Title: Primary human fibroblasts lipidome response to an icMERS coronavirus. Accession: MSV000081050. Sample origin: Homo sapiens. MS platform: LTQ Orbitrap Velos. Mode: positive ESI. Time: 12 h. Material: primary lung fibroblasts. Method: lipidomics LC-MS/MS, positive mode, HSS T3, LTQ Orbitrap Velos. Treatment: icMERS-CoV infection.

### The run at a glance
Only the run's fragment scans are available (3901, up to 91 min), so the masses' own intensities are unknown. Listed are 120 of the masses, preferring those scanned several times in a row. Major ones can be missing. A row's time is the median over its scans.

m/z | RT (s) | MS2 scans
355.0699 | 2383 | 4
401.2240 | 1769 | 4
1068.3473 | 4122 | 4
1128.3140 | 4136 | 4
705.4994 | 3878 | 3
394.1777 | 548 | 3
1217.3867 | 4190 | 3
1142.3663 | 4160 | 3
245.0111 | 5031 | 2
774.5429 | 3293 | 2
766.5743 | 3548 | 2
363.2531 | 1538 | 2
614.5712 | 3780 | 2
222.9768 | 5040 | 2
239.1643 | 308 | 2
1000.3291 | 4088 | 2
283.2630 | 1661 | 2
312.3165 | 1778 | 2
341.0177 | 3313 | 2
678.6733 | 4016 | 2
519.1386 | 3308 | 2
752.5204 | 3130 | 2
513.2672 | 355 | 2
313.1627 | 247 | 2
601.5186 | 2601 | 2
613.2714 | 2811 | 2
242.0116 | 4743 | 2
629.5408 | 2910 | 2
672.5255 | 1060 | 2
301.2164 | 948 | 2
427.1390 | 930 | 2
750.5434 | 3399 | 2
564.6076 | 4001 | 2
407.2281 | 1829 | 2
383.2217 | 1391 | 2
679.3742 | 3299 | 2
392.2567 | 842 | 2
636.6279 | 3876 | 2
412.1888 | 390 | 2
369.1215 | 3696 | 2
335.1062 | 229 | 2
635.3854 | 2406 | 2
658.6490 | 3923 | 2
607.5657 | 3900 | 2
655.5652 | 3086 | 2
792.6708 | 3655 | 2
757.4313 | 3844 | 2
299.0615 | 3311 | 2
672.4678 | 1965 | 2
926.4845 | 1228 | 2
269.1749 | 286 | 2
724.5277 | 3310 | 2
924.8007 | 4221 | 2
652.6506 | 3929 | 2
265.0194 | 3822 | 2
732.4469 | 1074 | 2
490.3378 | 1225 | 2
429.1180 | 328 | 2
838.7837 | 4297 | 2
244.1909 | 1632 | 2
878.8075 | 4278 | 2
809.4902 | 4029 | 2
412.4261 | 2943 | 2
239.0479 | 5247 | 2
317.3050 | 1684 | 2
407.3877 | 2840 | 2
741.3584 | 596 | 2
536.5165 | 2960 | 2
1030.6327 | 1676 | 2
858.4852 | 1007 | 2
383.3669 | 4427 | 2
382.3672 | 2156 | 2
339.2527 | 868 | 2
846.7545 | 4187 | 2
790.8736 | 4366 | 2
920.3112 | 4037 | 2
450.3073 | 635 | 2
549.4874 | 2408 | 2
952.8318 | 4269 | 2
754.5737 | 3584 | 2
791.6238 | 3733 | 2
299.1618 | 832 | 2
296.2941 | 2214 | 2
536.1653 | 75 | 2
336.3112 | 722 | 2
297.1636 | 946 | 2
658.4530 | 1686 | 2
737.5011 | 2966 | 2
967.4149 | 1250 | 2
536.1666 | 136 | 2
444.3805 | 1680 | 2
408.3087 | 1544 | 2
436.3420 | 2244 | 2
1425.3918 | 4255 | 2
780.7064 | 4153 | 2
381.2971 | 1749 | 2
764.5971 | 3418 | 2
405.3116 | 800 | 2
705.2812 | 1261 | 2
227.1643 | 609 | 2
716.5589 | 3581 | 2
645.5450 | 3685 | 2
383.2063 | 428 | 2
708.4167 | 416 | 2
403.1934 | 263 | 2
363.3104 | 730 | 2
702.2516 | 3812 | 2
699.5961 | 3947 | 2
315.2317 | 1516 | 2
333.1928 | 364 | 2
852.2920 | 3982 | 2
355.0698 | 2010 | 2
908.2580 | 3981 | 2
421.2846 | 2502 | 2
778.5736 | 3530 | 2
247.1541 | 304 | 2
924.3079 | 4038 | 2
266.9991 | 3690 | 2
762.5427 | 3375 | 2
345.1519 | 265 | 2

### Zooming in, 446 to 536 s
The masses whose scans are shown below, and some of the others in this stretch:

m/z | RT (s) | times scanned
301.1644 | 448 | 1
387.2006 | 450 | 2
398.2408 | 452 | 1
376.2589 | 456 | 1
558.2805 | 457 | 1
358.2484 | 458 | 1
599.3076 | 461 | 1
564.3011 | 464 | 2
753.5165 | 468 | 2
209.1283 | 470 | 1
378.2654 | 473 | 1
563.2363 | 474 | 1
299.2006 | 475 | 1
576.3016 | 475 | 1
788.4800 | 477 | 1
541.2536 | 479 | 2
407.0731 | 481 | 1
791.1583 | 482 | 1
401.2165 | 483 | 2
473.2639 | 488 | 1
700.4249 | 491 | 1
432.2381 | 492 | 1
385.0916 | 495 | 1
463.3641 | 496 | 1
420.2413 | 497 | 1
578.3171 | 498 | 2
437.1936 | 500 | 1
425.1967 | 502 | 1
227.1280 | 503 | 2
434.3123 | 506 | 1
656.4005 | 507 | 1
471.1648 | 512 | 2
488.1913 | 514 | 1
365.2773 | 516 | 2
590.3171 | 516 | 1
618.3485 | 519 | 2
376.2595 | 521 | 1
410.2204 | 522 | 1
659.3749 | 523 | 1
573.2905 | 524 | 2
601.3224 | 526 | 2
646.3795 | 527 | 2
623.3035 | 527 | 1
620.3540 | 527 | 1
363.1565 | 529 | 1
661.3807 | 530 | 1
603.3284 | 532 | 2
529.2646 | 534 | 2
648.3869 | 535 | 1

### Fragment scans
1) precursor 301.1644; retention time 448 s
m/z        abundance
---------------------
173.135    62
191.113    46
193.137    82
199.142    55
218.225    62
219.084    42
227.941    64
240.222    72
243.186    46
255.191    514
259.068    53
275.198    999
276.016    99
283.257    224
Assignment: Ion formula probably C15H25O6+. Another ion of the same compound would help confirm this. Much of the strong signal is not assigned to this ion.

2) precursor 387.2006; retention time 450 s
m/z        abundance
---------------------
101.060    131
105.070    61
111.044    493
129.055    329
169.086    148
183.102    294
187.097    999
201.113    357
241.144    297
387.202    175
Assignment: Likely formula C19H30O8 ([M+H]+, ion C19H31O8+). Confidence 0.88.
Peak assignments: 101.060: C5H9O2+; 105.070: C8H9+; 111.044: C6H7O2+; 129.055: C6H9O3+; 169.086: C9H13O3+; 183.102: C10H15O3+; 187.097: C9H15O4+; 201.113: C10H17O4+; 241.144: C13H21O4+; 387.202: C19H31O8+ precursor

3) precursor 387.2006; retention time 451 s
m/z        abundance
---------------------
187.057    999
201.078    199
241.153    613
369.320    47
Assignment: The ion is C19H31O8+. This scan alone may not settle the call. Much of the strong signal is not assigned to this ion.

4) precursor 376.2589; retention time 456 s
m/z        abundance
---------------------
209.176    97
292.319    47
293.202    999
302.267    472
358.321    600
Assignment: Ion formula probably C21H34N3O3+. Another ion of the same compound would help confirm this.

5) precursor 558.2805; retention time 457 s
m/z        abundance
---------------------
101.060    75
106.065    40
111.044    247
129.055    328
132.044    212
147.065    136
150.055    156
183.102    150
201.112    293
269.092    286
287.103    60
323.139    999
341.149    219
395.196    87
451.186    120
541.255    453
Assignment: Ion formula probably C29H40N3O8+. Confidence 0.80.
Peak assignments: 101.060: C5H9O2+; 106.065: C7H8N+; 111.044: C6H7O2+; 129.055: C6H9O3+; 132.044: C8H6NO+; 147.065: C6H11O4+; 150.055: C8H8NO2+; 183.102: C10H15O3+; 201.112: C10H17O4+; 269.092: C15H13N2O3+; 287.103: C15H15N2O4+; 323.139: C19H19N2O3+; 341.149: C19H21N2O4+; 395.196: C23H27N2O4+; 541.255: C29H37N2O8+

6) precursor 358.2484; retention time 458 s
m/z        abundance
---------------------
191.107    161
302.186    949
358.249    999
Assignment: Likely formula C21H31N3O2 ([M+H]+, ion C21H32N3O2+). Confidence 0.95.
Peak assignments: 191.107: C12H15O2+; 302.186: C17H24N3O2+; 358.249: C21H32N3O2+ precursor

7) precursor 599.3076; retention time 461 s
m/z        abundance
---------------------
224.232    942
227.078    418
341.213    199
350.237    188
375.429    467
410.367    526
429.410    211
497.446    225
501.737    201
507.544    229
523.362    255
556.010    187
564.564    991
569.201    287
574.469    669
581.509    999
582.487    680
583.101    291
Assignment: Ion formula probably C31H43N4O8+. Another ion of the same compound would help confirm this. Much of the strong signal is not assigned to this ion.

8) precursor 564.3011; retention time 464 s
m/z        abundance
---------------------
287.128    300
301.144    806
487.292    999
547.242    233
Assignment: Likely formula C26H42O12 ([M+NH4]+, ion C26H46NO12+). This scan alone may not settle the call. Confidence 0.89.
Peak assignments: 287.128: C17H19O4+; 301.144: C18H21O4+; 487.292: C25H43O9+

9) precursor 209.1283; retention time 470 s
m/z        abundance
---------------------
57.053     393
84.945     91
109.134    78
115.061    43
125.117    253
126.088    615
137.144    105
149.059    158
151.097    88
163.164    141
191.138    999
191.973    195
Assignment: Ion formula probably C11H17N2O2+. Much of the strong signal is not assigned to this ion.

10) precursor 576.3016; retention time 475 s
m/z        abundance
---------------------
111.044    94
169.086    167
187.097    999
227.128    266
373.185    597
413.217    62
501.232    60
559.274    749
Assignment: Likely formula C27H42O12 ([M+NH4]+, ion C27H46NO12+). Confidence 0.91.
Peak assignments: 111.044: C6H7O2+; 169.086: C9H13O3+; 187.097: C9H15O4+; 227.128: C12H19O4+; 373.185: C18H29O8+; 413.217: C21H33O8+; 501.232: C24H37O11+; 559.274: C27H43O12+

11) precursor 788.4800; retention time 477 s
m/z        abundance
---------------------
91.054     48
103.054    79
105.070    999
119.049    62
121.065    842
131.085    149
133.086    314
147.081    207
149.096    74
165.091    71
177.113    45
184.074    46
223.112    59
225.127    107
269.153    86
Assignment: Likely formula C40H66O14 ([M+NH4]+, ion C40H70NO14+). Confidence 0.80.
Peak assignments: 91.054: C7H7+; 103.054: C8H7+; 105.070: C8H9+; 119.049: C8H7O+; 121.065: C8H9O+; 131.085: C10H11+; 133.086: C6H13O3+; 147.081: C10H11O+; 149.096: C10H13O+; 165.091: C10H13O2+; 223.112: C16H15O+; 225.127: C16H17O+; 269.153: C18H21O2+

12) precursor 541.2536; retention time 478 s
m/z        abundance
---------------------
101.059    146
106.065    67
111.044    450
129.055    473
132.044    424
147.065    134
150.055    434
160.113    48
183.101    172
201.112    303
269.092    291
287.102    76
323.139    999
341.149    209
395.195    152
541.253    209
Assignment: Losses from the precursor: C6H10O4 to 395.195. Low-mass fragments fit 147.065 C6H11O4+, 129.055 C6H9O3+, 111.044 C6H7O2+, 106.065 C7H8N+, 101.059 C5H9O2+. Ranked ion formulas (unconfirmed): C29H37N2O8+, score 0.37. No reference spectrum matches.

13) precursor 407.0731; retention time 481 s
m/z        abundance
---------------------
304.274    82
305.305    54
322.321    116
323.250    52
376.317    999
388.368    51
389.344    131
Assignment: Ion formula probably C20H16NaO8+. Another ion of the same compound would help confirm this. Much of the strong signal is not assigned to this ion.

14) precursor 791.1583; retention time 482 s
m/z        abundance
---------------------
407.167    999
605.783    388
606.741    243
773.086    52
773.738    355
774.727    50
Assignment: Ion formula probably C40H32NaO16+. Another ion of the same compound would help confirm this.

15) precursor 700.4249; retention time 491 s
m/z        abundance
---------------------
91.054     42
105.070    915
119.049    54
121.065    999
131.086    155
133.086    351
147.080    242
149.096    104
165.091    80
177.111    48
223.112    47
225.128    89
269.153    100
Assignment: Likely formula C36H58O12 ([M+NH4]+, ion C36H62NO12+). Confidence 0.91.
Peak assignments: 91.054: C7H7+; 105.070: C8H9+; 119.049: C8H7O+; 121.065: C8H9O+; 131.086: C10H11+; 133.086: C6H13O3+; 147.080: C10H11O+; 149.096: C10H13O+; 165.091: C10H13O2+; 177.111: C8H17O4+; 223.112: C16H15O+; 225.128: C16H17O+; 269.153: C18H21O2+

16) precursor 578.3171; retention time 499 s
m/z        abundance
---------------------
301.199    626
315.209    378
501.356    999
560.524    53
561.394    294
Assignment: The ion is C27H48NO12+. This scan alone may not settle the call. Much of the strong signal is not assigned to this ion.

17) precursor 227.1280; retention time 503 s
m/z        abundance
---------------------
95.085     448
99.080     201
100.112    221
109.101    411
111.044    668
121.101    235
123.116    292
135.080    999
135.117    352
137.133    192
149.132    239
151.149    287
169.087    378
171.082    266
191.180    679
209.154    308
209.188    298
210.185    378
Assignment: Ion formula probably C12H19O4+. Confidence 0.65.
Peak assignments: 95.085: C7H11+; 99.080: C6H11O+; 109.101: C8H13+; 111.044: C6H7O2+; 121.101: C9H13+; 123.116: C9H15+; 135.080: C9H11O+; 135.117: C10H15+; 137.133: C10H17+; 149.132: C11H17+; 169.087: C9H13O3+

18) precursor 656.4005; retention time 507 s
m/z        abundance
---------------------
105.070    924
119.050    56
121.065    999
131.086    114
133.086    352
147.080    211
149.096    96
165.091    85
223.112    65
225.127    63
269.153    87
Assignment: Likely formula C34H54O11 ([M+NH4]+, ion C34H58NO11+). Confidence 0.93.
Peak assignments: 105.070: C8H9+; 119.050: C8H7O+; 121.065: C8H9O+; 131.086: C10H11+; 133.086: C6H13O3+; 147.080: C10H11O+; 149.096: C10H13O+; 165.091: C10H13O2+; 223.112: C16H15O+; 225.127: C16H17O+; 269.153: C18H21O2+
Possible structures for C34H54O11 [M+NH4]+ (probability): CC(c1ccccc1)c1ccc(OCCOCCOCCOCCOCCOCCOCCOCCOCCOCCO)cc1 (in silico) (0.08); CC(c1ccccc1)c1ccccc1OCCOCCOCCOCCOCCOCCOCCOCCOCCOCCO (in silico) (0.03); none of these (0.89)

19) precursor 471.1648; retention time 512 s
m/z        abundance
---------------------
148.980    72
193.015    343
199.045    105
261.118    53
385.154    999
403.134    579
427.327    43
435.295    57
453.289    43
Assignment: The ion is C25H27O9+. Another ion of the same compound would help confirm this. Much of the strong signal is not assigned to this ion.

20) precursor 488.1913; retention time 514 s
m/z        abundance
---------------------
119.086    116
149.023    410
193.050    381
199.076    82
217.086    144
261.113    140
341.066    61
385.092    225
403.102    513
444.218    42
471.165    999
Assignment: Likely formula C25H26O9 ([M+NH4]+, ion C25H30NO9+). Confidence 0.93.
Peak assignments: 119.086: C9H11+; 149.023: C8H5O3+; 193.050: C10H9O4+; 199.076: C13H11O2+; 217.086: C13H13O3+; 261.113: C15H17O4+; 341.066: C18H13O7+; 385.092: C20H17O8+; 403.102: C20H19O9+; 471.165: C25H27O9+

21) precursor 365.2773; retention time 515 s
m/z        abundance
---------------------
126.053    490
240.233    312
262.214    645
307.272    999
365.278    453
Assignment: [M+Na]+ of C19H38N2O3; probably Lauramidopropyl betaine, CCCCCCCCCCCC(=O)NCCC[N+](C)(C)CC(=O)[O-] or a near isomer. Confidence 0.75.
Peak assignments: 126.053: C4H9NNaO2+; 240.233: C15H30NO+; 262.214: C15H29NNaO+; 307.272: C17H36N2NaO+; 365.278: C19H38N2NaO3+ precursor

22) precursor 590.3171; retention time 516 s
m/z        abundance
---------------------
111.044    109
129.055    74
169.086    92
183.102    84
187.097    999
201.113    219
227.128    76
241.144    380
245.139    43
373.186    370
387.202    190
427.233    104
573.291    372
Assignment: Likely formula C28H44O12 ([M+NH4]+, ion C28H48NO12+). Confidence 0.97.
Peak assignments: 111.044: C6H7O2+; 129.055: C6H9O3+; 169.086: C9H13O3+; 183.102: C10H15O3+; 187.097: C9H15O4+; 201.113: C10H17O4+; 227.128: C12H19O4+; 241.144: C13H21O4+; 245.139: C12H21O5+; 373.186: C18H29O8+; 387.202: C19H31O8+; 427.233: C22H35O8+; 573.291: C28H45O12+

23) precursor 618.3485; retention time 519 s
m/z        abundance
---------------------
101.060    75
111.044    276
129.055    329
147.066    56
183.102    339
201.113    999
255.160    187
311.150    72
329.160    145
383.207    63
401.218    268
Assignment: [M+NH4]+ of C30H48O12, probably (AA-BD)3 cyclic, O=C1CCCCC(=O)OCCCCOC(=O)CCCCC(=O)OCCCCOC(=O)CCCCC(=O)OCCCCO1. Confidence 0.82.
Peak assignments: 101.060: C5H9O2+; 111.044: C6H7O2+; 129.055: C6H9O3+; 147.066: C6H11O4+; 183.102: C10H15O3+; 201.113: C10H17O4+; 255.160: C14H23O4+; 311.150: C16H23O6+; 329.160: C16H25O7+; 383.207: C20H31O7+; 401.218: C20H33O8+
Possible structures for C30H48O12 [M+NH4]+ (probability): (AA-BD)3 cyclic, O=C1CCCCC(=O)OCCCCOC(=O)CCCCC(=O)OCCCCOC(=O)CCCCC(=O)OCCCCO1 (0.82); none of these (0.18)

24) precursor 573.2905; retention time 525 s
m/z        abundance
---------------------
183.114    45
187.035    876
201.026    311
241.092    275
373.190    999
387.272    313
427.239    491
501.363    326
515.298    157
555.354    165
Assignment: The ion is C28H45O12+. This scan alone may not settle the call. Much of the strong signal is not assigned to this ion.

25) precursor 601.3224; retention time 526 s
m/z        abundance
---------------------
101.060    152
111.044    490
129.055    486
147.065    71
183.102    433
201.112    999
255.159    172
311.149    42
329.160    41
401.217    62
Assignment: [M+H]+ of C30H48O12, probably (AA-BD)3 cyclic, O=C1CCCCC(=O)OCCCCOC(=O)CCCCC(=O)OCCCCOC(=O)CCCCC(=O)OCCCCO1. Confidence 0.81.
Peak assignments: 101.060: C5H9O2+; 111.044: C6H7O2+; 129.055: C6H9O3+; 147.065: C6H11O4+; 183.102: C10H15O3+; 201.112: C10H17O4+; 255.159: C14H23O4+; 311.149: C16H23O6+; 329.160: C16H25O7+; 401.217: C20H33O8+
Possible structures for C30H48O12 [M+H]+ (probability): (AA-BD)3 cyclic, O=C1CCCCC(=O)OCCCCOC(=O)CCCCC(=O)OCCCCOC(=O)CCCCC(=O)OCCCCO1 (0.81); none of these (0.19)

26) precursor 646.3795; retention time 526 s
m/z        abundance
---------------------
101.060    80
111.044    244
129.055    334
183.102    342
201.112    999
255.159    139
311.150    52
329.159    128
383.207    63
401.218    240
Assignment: Ion formula probably C32H56NO12+. Confidence 0.65.
Peak assignments: 101.060: C5H9O2+; 111.044: C6H7O2+; 129.055: C6H9O3+; 183.102: C10H15O3+; 201.112: C10H17O4+; 255.159: C14H23O4+; 311.150: C16H23O6+; 329.159: C16H25O7+; 383.207: C20H31O7+; 401.218: C20H33O8+
Possible structures for C32H52O12 [M+NH4]+ (probability): O=C1CCCCCCC(=O)OCCCCOC(=O)CCCCC(=O)OCCCCOC(=O)CCCCC(=O)OCCCCO1 (in silico) (0.10); none of these (0.90)

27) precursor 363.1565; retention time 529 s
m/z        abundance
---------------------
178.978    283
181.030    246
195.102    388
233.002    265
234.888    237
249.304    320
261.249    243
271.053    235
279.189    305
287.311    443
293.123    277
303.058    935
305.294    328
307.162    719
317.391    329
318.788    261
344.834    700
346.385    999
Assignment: Ion formula probably C21H24NaO4+. Another ion of the same compound would help confirm this. Much of the strong signal is not assigned to this ion.

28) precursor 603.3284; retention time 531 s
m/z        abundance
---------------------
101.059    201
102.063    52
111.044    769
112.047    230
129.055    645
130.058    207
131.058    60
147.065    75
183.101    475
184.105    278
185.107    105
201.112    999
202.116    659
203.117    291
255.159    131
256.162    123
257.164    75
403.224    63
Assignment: Tentatively (AA-BD)3 cyclic, O=C1CCCCC(=O)OCCCCOC(=O)CCCCC(=O)OCCCCOC(=O)CCCCC(=O)OCCCCO1 (C30H48O12, [M+H]+). The selected precursor is its M+2 isotope peak. Confidence 0.55.

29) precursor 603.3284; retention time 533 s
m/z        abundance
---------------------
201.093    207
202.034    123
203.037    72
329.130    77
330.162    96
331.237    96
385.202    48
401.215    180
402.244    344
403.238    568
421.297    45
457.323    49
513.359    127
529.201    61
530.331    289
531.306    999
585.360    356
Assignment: Ion formula probably C30H49O12+. The selected precursor is its M+2 isotope peak.

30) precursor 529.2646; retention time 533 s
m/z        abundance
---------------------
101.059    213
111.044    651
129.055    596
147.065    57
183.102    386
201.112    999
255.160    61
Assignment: Ranked ion formulas (unconfirmed): C26H41O11+, score 0.88. If right, neutral C26H40O11, [M+H]+. Assuming C26H41O11+: peaks explained: 255.160 C14H23O4+, 201.112 C10H17O4+, 183.102 C10H15O3+, 147.065 C6H11O4+, 129.055 C6H9O3+, 111.044 C6H7O2+, 101.059 C5H9O2+. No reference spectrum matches.

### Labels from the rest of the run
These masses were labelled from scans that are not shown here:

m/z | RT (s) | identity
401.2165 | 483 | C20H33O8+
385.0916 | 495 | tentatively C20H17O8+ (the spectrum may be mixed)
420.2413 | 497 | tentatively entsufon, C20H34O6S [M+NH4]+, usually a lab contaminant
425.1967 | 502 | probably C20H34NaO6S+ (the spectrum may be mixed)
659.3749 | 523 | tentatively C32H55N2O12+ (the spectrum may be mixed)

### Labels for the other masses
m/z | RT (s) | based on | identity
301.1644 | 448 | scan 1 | tentatively C15H25O6+ (the spectrum may be mixed)
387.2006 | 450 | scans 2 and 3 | probably C19H30O8 [M+H]+
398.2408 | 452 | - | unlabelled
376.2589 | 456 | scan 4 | tentatively C21H34N3O3+
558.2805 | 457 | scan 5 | tentatively C29H40N3O8+
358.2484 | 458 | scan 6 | probably C21H31N3O2 [M+H]+
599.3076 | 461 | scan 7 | tentatively C31H43N4O8+ (the spectrum may be mixed)
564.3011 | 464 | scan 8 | probably C26H42O12 [M+NH4]+
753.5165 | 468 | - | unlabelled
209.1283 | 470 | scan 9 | tentatively C11H17N2O2+ (the spectrum may be mixed)
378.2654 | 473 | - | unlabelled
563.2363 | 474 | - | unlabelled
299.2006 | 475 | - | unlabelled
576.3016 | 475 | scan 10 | probably C27H42O12 [M+NH4]+
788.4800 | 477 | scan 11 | probably C40H66O14 [M+NH4]+
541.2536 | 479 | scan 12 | unlabelled
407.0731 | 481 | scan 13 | tentatively C20H16NaO8+ (the spectrum may be mixed)
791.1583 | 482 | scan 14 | tentatively C40H32NaO16+
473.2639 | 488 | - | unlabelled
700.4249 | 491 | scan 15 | probably C36H58O12 [M+NH4]+
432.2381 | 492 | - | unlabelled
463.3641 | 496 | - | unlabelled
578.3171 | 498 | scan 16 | probably C27H48NO12+ (the spectrum may be mixed)
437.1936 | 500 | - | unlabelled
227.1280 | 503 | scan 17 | tentatively C12H19O4+
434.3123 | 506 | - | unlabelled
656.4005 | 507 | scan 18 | probably C34H54O11 [M+NH4]+
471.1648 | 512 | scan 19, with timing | probably [M+H]+ of the molecule that gives 488.1913 (C25H26O9)
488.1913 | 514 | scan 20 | probably C25H26O9 [M+NH4]+
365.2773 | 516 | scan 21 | likely Lauramidopropyl betaine or an isomer, C19H38N2O3 [M+Na]+, usually a lab contaminant
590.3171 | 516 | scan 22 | probably C28H44O12 [M+NH4]+
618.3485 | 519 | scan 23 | likely (AA-BD)3 cyclic, C30H48O12 [M+NH4]+, usually a lab contaminant
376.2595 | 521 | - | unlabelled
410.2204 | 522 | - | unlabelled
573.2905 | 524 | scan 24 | probably C28H45O12+ (the spectrum may be mixed)
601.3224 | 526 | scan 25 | likely (AA-BD)3 cyclic, C30H48O12 [M+H]+, usually a lab contaminant
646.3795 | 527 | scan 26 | tentatively C32H56NO12+
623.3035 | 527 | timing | probably [M+Na]+ of the molecule that gives 601.3224 (likely (AA-BD)3 cyclic), usually a lab contaminant
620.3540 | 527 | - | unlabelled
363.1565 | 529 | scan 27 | tentatively C21H24NaO4+ (the spectrum may be mixed)
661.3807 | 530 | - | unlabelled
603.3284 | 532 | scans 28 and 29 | perhaps an isotope peak of C30H49O12+
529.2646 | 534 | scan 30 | unlabelled
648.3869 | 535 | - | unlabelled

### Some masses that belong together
- At 514 s, 2 masses probably come from one molecule, C25H26O9: 488.1913 [M+NH4]+ and 471.1648 [M+H]+.
- At 526 s, 2 masses probably come from one molecule, likely (AA-BD)3 cyclic (C30H48O12), usually a lab contaminant: 601.3224 [M+H]+ and 623.3035 [M+Na]+.